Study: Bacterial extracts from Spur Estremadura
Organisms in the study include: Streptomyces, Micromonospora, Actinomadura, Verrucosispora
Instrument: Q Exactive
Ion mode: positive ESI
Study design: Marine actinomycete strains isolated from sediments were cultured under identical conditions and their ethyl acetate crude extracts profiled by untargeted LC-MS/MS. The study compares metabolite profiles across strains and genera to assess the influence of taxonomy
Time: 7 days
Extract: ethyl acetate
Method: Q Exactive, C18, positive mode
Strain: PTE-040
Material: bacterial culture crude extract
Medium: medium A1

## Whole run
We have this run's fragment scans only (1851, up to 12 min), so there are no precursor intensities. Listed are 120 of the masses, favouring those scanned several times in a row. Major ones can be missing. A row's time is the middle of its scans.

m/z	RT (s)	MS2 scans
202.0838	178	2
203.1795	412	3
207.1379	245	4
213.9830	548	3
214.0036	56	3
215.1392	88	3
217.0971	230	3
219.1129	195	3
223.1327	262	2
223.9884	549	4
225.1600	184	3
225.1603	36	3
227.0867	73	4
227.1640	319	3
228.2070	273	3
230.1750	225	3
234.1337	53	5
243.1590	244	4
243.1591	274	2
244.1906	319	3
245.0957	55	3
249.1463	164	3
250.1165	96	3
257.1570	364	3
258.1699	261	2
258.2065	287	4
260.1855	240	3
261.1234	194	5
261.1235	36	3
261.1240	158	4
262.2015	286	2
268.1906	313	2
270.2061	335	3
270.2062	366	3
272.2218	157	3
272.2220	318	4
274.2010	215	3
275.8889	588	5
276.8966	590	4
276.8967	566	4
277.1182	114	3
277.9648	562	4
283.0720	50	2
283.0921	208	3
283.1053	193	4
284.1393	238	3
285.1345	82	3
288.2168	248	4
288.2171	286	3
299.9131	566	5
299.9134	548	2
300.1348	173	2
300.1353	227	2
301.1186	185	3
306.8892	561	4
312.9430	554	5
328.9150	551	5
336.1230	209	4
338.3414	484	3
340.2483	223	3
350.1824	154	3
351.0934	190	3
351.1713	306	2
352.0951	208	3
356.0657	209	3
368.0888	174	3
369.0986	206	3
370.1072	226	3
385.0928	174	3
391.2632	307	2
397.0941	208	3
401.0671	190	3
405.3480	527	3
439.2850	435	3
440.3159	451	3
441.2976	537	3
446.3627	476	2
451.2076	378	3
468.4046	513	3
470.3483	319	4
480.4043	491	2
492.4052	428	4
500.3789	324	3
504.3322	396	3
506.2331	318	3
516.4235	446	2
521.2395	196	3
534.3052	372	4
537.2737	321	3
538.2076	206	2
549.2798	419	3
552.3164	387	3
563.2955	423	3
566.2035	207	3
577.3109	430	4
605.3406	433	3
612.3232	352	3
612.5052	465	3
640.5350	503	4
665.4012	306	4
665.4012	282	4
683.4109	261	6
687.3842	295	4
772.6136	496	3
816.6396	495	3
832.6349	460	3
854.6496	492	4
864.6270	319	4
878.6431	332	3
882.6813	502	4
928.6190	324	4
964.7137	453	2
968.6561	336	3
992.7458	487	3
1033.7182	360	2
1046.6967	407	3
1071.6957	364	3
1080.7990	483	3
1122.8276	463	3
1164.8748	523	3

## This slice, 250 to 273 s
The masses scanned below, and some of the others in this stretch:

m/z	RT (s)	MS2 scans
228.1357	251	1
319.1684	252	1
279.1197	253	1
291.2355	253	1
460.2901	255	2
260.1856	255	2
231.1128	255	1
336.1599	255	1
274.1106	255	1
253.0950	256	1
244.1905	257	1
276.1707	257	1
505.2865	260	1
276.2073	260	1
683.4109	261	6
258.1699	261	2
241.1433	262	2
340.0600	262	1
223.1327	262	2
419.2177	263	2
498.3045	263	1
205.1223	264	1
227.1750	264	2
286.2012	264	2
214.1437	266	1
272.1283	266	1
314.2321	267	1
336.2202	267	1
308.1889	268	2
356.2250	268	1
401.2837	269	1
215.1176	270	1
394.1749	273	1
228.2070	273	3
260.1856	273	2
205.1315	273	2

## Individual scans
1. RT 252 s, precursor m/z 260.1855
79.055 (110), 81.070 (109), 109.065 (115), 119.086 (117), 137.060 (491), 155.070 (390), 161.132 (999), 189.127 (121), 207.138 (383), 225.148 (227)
Ion C13H26NO4+, likely [M+NH4]+ of C13H22O4; structure open. (p = 0.95).
Fragment ions: 79.055: C6H7+ | 81.070: C6H9+ | 109.065: C7H9O+ | 119.086: C9H11+ | 137.060: C8H9O2+ | 161.132: C12H17+ | 189.127: C13H17O+ | 207.138: C13H19O2+ | 225.148: C13H21O3+

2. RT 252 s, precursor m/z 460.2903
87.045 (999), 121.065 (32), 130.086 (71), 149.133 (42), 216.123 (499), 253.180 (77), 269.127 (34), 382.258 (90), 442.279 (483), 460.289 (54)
Ion C23H42NO8+, likely [M+H]+ of C23H41NO8; structure open. (p = 0.83).
Fragment ions: 87.045: C4H7O2+ | 130.086: C6H12NO2+ | 149.133: C11H17+ | 216.123: C10H18NO4+ | 253.180: C15H25O3+ | 382.258: C21H36NO5+ | 442.279: C23H40NO7+ | 460.289: precursor

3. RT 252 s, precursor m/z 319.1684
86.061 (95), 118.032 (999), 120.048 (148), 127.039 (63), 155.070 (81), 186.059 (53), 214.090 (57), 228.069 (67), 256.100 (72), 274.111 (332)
Tentative composition C14H27N2O4S+. (p = 0.60).
Fragment ions: 86.061: C4H8NO+ | 118.032: C4H8NOS+ | 120.048: C4H10NOS+ | 127.039: C6H7O3+ | 155.070: C8H11O3+ | 186.059: C8H12NO2S+ | 214.090: C10H16NO2S+ | 256.100: C12H18NO3S+ | 274.111: C12H20NO4S+

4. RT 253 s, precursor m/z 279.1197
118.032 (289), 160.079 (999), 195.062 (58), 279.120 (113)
Ion C11H23N2O2S2+, likely [M+H]+ of C11H22N2O2S2; structure open. (p = 0.88).
Fragment ions: 118.032: C4H8NOS+ | 160.079: C7H14NOS+ | 195.062: C6H15N2OS2+ | 279.120: precursor
Possible structures for C11H22N2O2S2 [M+H]+ (probability): CC(=O)NCCSSCCNC(=O)CC(C)C (in silico): 0.14 | CCCCC(=O)NCCSSCCNC(C)=O (in silico): 0.07 | none of these: 0.79

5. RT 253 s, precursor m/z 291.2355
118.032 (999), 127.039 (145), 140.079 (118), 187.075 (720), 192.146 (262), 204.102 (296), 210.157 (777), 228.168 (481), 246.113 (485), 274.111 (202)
Formula: undetermined. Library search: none.

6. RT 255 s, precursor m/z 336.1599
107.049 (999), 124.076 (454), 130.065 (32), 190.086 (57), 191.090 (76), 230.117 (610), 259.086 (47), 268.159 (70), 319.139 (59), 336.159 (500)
Ion C21H22NO3+, likely [M+H]+ of C21H21NO3; structure open. (p = 0.97).
Fragment ions: 107.049: C7H7O+ | 124.076: C7H10NO+ | 190.086: C11H12NO2+ | 230.117: C14H16NO2+ | 336.159: precursor
Possible structures for C21H21NO3 [M+H]+ (probability): 2-[[bis[(2-hydroxyphenyl)methyl]amino]methyl]phenol, Oc1ccccc1CN(Cc1ccccc1O)Cc1ccccc1O: 0.47 | none of these: 0.53

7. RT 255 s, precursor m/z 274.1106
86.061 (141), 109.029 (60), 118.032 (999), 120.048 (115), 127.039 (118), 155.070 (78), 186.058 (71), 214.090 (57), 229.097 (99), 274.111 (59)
Tentative composition C12H20NO4S+. (p = 0.81).
Fragment ions: 86.061: C4H8NO+ | 109.029: C6H5O2+ | 118.032: C4H8NOS+ | 120.048: C4H10NOS+ | 127.039: C6H7O3+ | 155.070: C8H11O3+ | 186.058: C8H12NO2S+ | 214.090: C10H16NO2S+ | 274.111: precursor

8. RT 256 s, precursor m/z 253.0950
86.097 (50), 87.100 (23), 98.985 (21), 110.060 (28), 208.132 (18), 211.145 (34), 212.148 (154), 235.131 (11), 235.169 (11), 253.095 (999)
The ion is C13H14N2NaO2+. This ion alone may not settle the call.

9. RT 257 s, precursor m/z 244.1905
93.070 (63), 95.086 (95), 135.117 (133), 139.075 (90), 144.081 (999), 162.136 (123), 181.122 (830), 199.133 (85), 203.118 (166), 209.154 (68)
Tentative composition C13H26NO3+. This scan alone may not settle the call. Some main peaks are unassigned, so the spectrum may be mixed.

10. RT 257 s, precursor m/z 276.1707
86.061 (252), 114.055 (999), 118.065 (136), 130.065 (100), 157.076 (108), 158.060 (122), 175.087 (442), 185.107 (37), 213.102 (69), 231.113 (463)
Tentative composition C15H22N3O2+. (p = 0.51).
Fragment ions: 86.061: C4H8NO+ | 114.055: C5H8NO2+ | 118.065: C8H8N+ | 130.065: C9H8N+ | 157.076: C10H9N2+ | 158.060: C10H8NO+ | 175.087: C10H11N2O+ | 213.102: C13H13N2O+ | 231.113: C13H15N2O2+

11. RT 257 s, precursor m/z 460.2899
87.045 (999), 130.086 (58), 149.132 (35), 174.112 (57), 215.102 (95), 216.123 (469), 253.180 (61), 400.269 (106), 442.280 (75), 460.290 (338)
Ion C23H42NO8+, likely [M+H]+ of C23H41NO8; structure open. (p = 0.83).
Fragment ions: 87.045: C4H7O2+ | 130.086: C6H12NO2+ | 174.112: C8H16NO3+ | 216.123: C10H18NO4+ | 253.180: C15H25O3+ | 400.269: C21H38NO6+ | 442.280: C23H40NO7+ | 460.290: precursor

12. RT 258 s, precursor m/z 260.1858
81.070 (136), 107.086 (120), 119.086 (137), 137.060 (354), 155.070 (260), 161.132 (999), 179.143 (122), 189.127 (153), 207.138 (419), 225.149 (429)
The ion is C13H26NO4+. (p = 1.00).
Fragment ions: 81.070: C6H9+ | 107.086: C8H11+ | 119.086: C9H11+ | 137.060: C8H9O2+ | 161.132: C12H17+ | 179.143: C12H19O+ | 189.127: C13H17O+ | 207.138: C13H19O2+ | 225.149: C13H21O3+

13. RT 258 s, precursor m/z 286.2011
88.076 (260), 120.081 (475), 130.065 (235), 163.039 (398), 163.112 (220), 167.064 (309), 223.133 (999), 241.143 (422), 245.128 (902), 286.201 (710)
Tentative composition C15H28NO4+. This scan alone may not settle the call. (p = 0.79).
Fragment ions: 88.076: C4H10NO+ | 120.081: C8H10N+ | 130.065: C9H8N+ | 223.133: C13H19O3+ | 241.143: C13H21O4+ | 286.201: precursor

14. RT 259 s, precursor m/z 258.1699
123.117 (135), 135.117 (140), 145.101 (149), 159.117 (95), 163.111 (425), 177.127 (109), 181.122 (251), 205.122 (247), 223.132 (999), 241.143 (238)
Ion C13H24NO4+, likely [M+NH4]+ of C13H20O4; structure open. (p = 0.99).
Fragment ions: 123.117: C9H15+ | 135.117: C10H15+ | 145.101: C11H13+ | 159.117: C12H15+ | 163.111: C11H15O+ | 177.127: C12H17O+ | 181.122: C11H17O2+ | 205.122: C13H17O2+ | 223.132: C13H19O3+ | 241.143: C13H21O4+

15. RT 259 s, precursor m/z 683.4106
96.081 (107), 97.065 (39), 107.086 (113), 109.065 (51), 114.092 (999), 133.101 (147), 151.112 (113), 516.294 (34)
Fragments with one fitting formula: 151.112 C10H15O+, 133.101 C10H13+, 114.092 C6H12NO+, 109.065 C7H9O+, 107.086 C8H11+, 96.081 C6H10N+. Ranked ion formulas (unconfirmed): C35H59N2O11+, score 0.29. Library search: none.

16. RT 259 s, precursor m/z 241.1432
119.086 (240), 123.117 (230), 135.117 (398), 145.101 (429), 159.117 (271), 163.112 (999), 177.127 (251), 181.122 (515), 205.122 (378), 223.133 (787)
Appears at about the same time as scan 14, and the two masses fit one molecule, C13H20O4, as [M+NH4]+ there and [M+H]+ here. That would make the ion C13H21O4+.
Fragment ions: 119.086: C9H11+ | 135.117: C10H15+ | 145.101: C11H13+ | 159.117: C12H15+ | 163.112: C11H15O+ | 177.127: C12H17O+ | 181.122: C11H17O2+ | 205.122: C13H17O2+ | 223.133: C13H19O3+

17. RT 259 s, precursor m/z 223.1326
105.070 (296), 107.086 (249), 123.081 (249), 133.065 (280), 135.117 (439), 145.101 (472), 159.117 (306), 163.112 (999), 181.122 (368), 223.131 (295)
Appears at about the same time as scan 14, and the two masses fit one molecule, C13H20O4, as [M+NH4]+ there and [M+H-H2O]+ here. So this ion is probably C13H19O3+.
Fragment ions: 105.070: C8H9+ | 107.086: C8H11+ | 123.081: C8H11O+ | 133.065: C9H9O+ | 135.117: C10H15+ | 145.101: C11H13+ | 159.117: C12H15+ | 163.112: C11H15O+ | 181.122: C11H17O2+ | 223.131: precursor

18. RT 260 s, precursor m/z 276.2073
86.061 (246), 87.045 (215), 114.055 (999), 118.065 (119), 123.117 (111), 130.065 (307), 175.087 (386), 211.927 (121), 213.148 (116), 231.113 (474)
Fragments with one fitting formula: 130.065 C9H8N+, 123.117 C9H15+, 118.065 C8H8N+, 86.061 C4H8NO+. Possible markers: 130.065 (indole methylene). Formula: undetermined. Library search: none.

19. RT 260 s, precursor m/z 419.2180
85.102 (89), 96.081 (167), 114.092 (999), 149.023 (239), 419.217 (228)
Tentatively moxicoumone, Cc1cc(=O)oc2cc(OCCN3CCOCC3)cc(OCCN3CCOCC3)c12 (C22H30N2O6, [M+H]+). (p = 0.57).
Fragment ions: 85.102: C6H13+ | 96.081: C6H10N+ | 114.092: C6H12NO+ | 149.023: C8H5O3+ | 419.217: precursor
Possible structures for C22H30N2O6 [M+H]+ (probability): moxicoumone, Cc1cc(=O)oc2cc(OCCN3CCOCC3)cc(OCCN3CCOCC3)c12: 0.57 | none of these: 0.43

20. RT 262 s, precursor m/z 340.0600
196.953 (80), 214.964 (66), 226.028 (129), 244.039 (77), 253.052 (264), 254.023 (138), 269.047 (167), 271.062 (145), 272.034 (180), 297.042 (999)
Reads as iron adduct ion (FeC14H20O6+). (p = 0.77)

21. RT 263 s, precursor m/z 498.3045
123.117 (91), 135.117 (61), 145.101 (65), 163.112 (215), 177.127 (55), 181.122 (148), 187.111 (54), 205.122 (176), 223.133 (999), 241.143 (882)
Comes out with scan 14, and the two masses fit one molecule, C13H20O4, as [M+NH4]+ there and [2M+NH4]+ here. Going by this scan only: Fragments with one fitting formula: 163.112 C11H15O+, 145.101 C11H13+, 135.117 C10H15+, 123.117 C9H15+. Ranked ion formulas (unconfirmed): C26H44NO8+, score 0.26. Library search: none.

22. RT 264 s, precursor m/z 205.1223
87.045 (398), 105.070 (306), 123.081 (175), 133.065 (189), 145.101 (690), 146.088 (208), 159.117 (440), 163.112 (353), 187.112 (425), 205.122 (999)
Comes out with scan 14, and together they fit one molecule, C13H20O4, as [M+NH4]+ there and [M+H-2H2O]+ here. The ion is then C13H17O2+.
Fragment ions: 87.045: C4H7O2+ | 105.070: C8H9+ | 123.081: C8H11O+ | 133.065: C9H9O+ | 145.101: C11H13+ | 159.117: C12H15+ | 163.112: C11H15O+ | 187.112: C13H15O+ | 205.122: precursor

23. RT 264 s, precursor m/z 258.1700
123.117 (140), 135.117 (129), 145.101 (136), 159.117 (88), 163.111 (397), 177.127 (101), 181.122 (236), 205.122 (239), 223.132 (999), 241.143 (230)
Ion C13H24NO4+, likely [M+NH4]+ of C13H20O4; structure open. (p = 0.99).
Fragment ions: 123.117: C9H15+ | 135.117: C10H15+ | 145.101: C11H13+ | 159.117: C12H15+ | 163.111: C11H15O+ | 177.127: C12H17O+ | 181.122: C11H17O2+ | 205.122: C13H17O2+ | 223.132: C13H19O3+ | 241.143: C13H21O4+

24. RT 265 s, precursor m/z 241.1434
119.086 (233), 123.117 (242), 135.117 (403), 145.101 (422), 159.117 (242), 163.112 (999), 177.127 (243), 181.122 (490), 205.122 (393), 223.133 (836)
Elutes with scan 14, and the two masses fit one molecule, C13H20O4, as [M+NH4]+ there and [M+H]+ here. The ion is then C13H21O4+.
Fragment ions: 119.086: C9H11+ | 123.117: C9H15+ | 135.117: C10H15+ | 145.101: C11H13+ | 159.117: C12H15+ | 163.112: C11H15O+ | 177.127: C12H17O+ | 181.122: C11H17O2+ | 205.122: C13H17O2+ | 223.133: C13H19O3+

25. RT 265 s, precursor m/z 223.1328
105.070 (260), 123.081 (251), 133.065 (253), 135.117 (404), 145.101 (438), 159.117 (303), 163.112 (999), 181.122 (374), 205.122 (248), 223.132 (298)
Appears at about the same time as scan 14, and together they fit one molecule, C13H20O4, as [M+NH4]+ there and [M+H-H2O]+ here. The ion is then C13H19O3+.
Fragment ions: 105.070: C8H9+ | 123.081: C8H11O+ | 133.065: C9H9O+ | 135.117: C10H15+ | 145.101: C11H13+ | 159.117: C12H15+ | 163.112: C11H15O+ | 181.122: C11H17O2+ | 205.122: C13H17O2+ | 223.132: precursor

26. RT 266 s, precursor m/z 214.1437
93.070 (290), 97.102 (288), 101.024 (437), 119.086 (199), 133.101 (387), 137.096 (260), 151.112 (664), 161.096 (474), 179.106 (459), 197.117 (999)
Ion C11H20NO3+, likely [M+NH4]+ of C11H16O3; structure open. (p = 0.96).
Fragment ions: 93.070: C7H9+ | 97.102: C7H13+ | 101.024: C4H5O3+ | 119.086: C9H11+ | 133.101: C10H13+ | 137.096: C9H13O+ | 151.112: C10H15O+ | 161.096: C11H13O+ | 179.106: C11H15O2+ | 197.117: C11H17O3+

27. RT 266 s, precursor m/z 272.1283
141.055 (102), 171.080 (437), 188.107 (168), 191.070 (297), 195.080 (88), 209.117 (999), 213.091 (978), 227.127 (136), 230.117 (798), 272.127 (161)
Ion C16H18NO3+, likely [M+H]+ of C16H17NO3; structure open. (p = 0.72).
Fragment ions: 141.055: C7H9O3+ | 171.080: C12H11O+ | 188.107: C12H14NO+ | 191.070: C11H11O3+ | 195.080: C14H11O+ | 213.091: C14H13O2+ | 230.117: C14H16NO2+ | 272.127: precursor

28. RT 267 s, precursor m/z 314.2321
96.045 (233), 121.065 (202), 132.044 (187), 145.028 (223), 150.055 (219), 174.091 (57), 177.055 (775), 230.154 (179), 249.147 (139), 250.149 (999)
Fragments with one fitting formula: 96.045 C5H6NO+. Formula: undetermined. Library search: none.

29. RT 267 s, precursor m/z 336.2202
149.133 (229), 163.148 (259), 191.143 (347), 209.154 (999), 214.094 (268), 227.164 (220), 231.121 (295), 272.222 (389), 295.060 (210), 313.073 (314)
Fragments with one fitting formula: 163.148 C12H19+, 149.133 C11H17+. Ranked ion formulas (unconfirmed): C16H34NO4S+, score 0.27. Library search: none.

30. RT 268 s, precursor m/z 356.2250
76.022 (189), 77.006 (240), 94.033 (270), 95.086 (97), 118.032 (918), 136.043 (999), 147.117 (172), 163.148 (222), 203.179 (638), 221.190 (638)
Tentative composition C19H34NO3S+. (p = 0.84). Likely class: Prenol lipids.
Fragment ions: 76.022: C2H6NS+ | 77.006: C2H5OS+ | 94.033: C2H8NOS+ | 95.086: C7H11+ | 118.032: C4H8NOS+ | 136.043: C4H10NO2S+ | 147.117: C11H15+ | 163.148: C12H19+ | 203.179: C15H23+ | 221.190: C15H25O+

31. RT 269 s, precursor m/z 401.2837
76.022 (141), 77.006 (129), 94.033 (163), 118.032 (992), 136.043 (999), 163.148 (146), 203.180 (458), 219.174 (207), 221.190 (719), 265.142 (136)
Fragments with one fitting formula: 163.148 C12H19+. Formula: undetermined. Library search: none.

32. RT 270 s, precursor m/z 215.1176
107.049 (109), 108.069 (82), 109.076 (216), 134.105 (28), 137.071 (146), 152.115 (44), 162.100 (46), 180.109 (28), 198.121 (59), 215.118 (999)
Ion C13H15N2O+, likely [M+H]+ of C13H14N2O; structure open. (p = 0.97).
Fragment ions: 107.049: C7H7O+ | 108.069: C6H8N2+• | 109.076: C6H9N2+ | 137.071: C7H9N2O+ | 215.118: precursor
Possible structures for C13H14N2O [M+H]+ (probability): 2-[(4-aminoanilino)methyl]phenol, Nc1ccc(NCc2ccccc2O)cc1: 0.26 | none of these: 0.74

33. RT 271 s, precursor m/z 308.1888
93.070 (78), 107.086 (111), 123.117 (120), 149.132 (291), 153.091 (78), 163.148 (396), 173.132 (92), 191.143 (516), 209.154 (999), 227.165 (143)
Ranked ion formulas (unconfirmed): C14H30NO4S+, score 0.86. If right, neutral C14H29NO4S, [M+H]+. If C14H30NO4S+: fragments: 227.165 C13H23O3+, 209.154 C13H21O2+, 191.143 C13H19O+, 173.132 C13H17+, 163.148 C12H19+, 153.091 C9H13O2+, 149.132 C11H17+, 123.117 C9H15+, 107.086 C8H11+, 93.070 C7H9+. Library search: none.

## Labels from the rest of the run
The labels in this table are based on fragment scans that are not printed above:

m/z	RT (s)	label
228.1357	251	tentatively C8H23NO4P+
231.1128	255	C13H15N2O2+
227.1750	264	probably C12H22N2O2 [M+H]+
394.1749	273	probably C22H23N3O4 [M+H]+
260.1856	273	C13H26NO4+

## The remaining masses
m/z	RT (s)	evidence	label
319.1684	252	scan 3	tentatively C14H27N2O4S+
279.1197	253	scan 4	probably C11H22N2O2S2 [M+H]+
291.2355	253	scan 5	unlabelled
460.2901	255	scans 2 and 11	probably C23H41NO8 [M+H]+
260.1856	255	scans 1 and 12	probably C13H22O4 [M+NH4]+
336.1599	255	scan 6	probably C21H21NO3 [M+H]+
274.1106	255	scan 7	tentatively C12H20NO4S+
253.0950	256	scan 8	probably C13H14N2NaO2+
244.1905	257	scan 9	tentatively C13H26NO3+ (the spectrum may be mixed)
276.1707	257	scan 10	tentatively C15H22N3O2+
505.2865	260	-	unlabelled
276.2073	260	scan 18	unlabelled
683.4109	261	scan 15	unlabelled
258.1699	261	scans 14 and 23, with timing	probably [M+NH4]+ of the molecule that gives 241.1433 (C13H20O4)
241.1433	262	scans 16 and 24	probably C13H20O4 [M+H]+
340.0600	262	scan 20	probably an iron adduct ion
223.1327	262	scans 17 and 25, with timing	probably [M+H-H2O]+ of the molecule that gives 241.1433 (C13H20O4)
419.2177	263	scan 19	tentatively moxicoumone, C22H30N2O6 [M+H]+
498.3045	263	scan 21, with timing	probably [2M+NH4]+ of the molecule that gives 241.1433 (C13H20O4)
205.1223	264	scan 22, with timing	probably [M+H-2H2O]+ of the molecule that gives 241.1433 (C13H20O4)
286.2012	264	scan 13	tentatively C15H28NO4+
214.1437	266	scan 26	probably C11H16O3 [M+NH4]+
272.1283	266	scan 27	probably C16H17NO3 [M+H]+
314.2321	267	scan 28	unlabelled
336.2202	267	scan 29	unlabelled
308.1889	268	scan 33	unlabelled
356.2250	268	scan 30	tentatively C19H34NO3S+
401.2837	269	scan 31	unlabelled
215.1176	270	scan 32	probably C13H14N2O [M+H]+
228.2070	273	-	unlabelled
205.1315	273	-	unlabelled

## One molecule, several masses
- At 262 s, 5 masses probably come from one molecule, C13H20O4: 241.1433 [M+H]+, 258.1699 [M+NH4]+, 223.1327 [M+H-H2O]+, 205.1223 [M+H-2H2O]+ and 498.3045 [2M+NH4]+.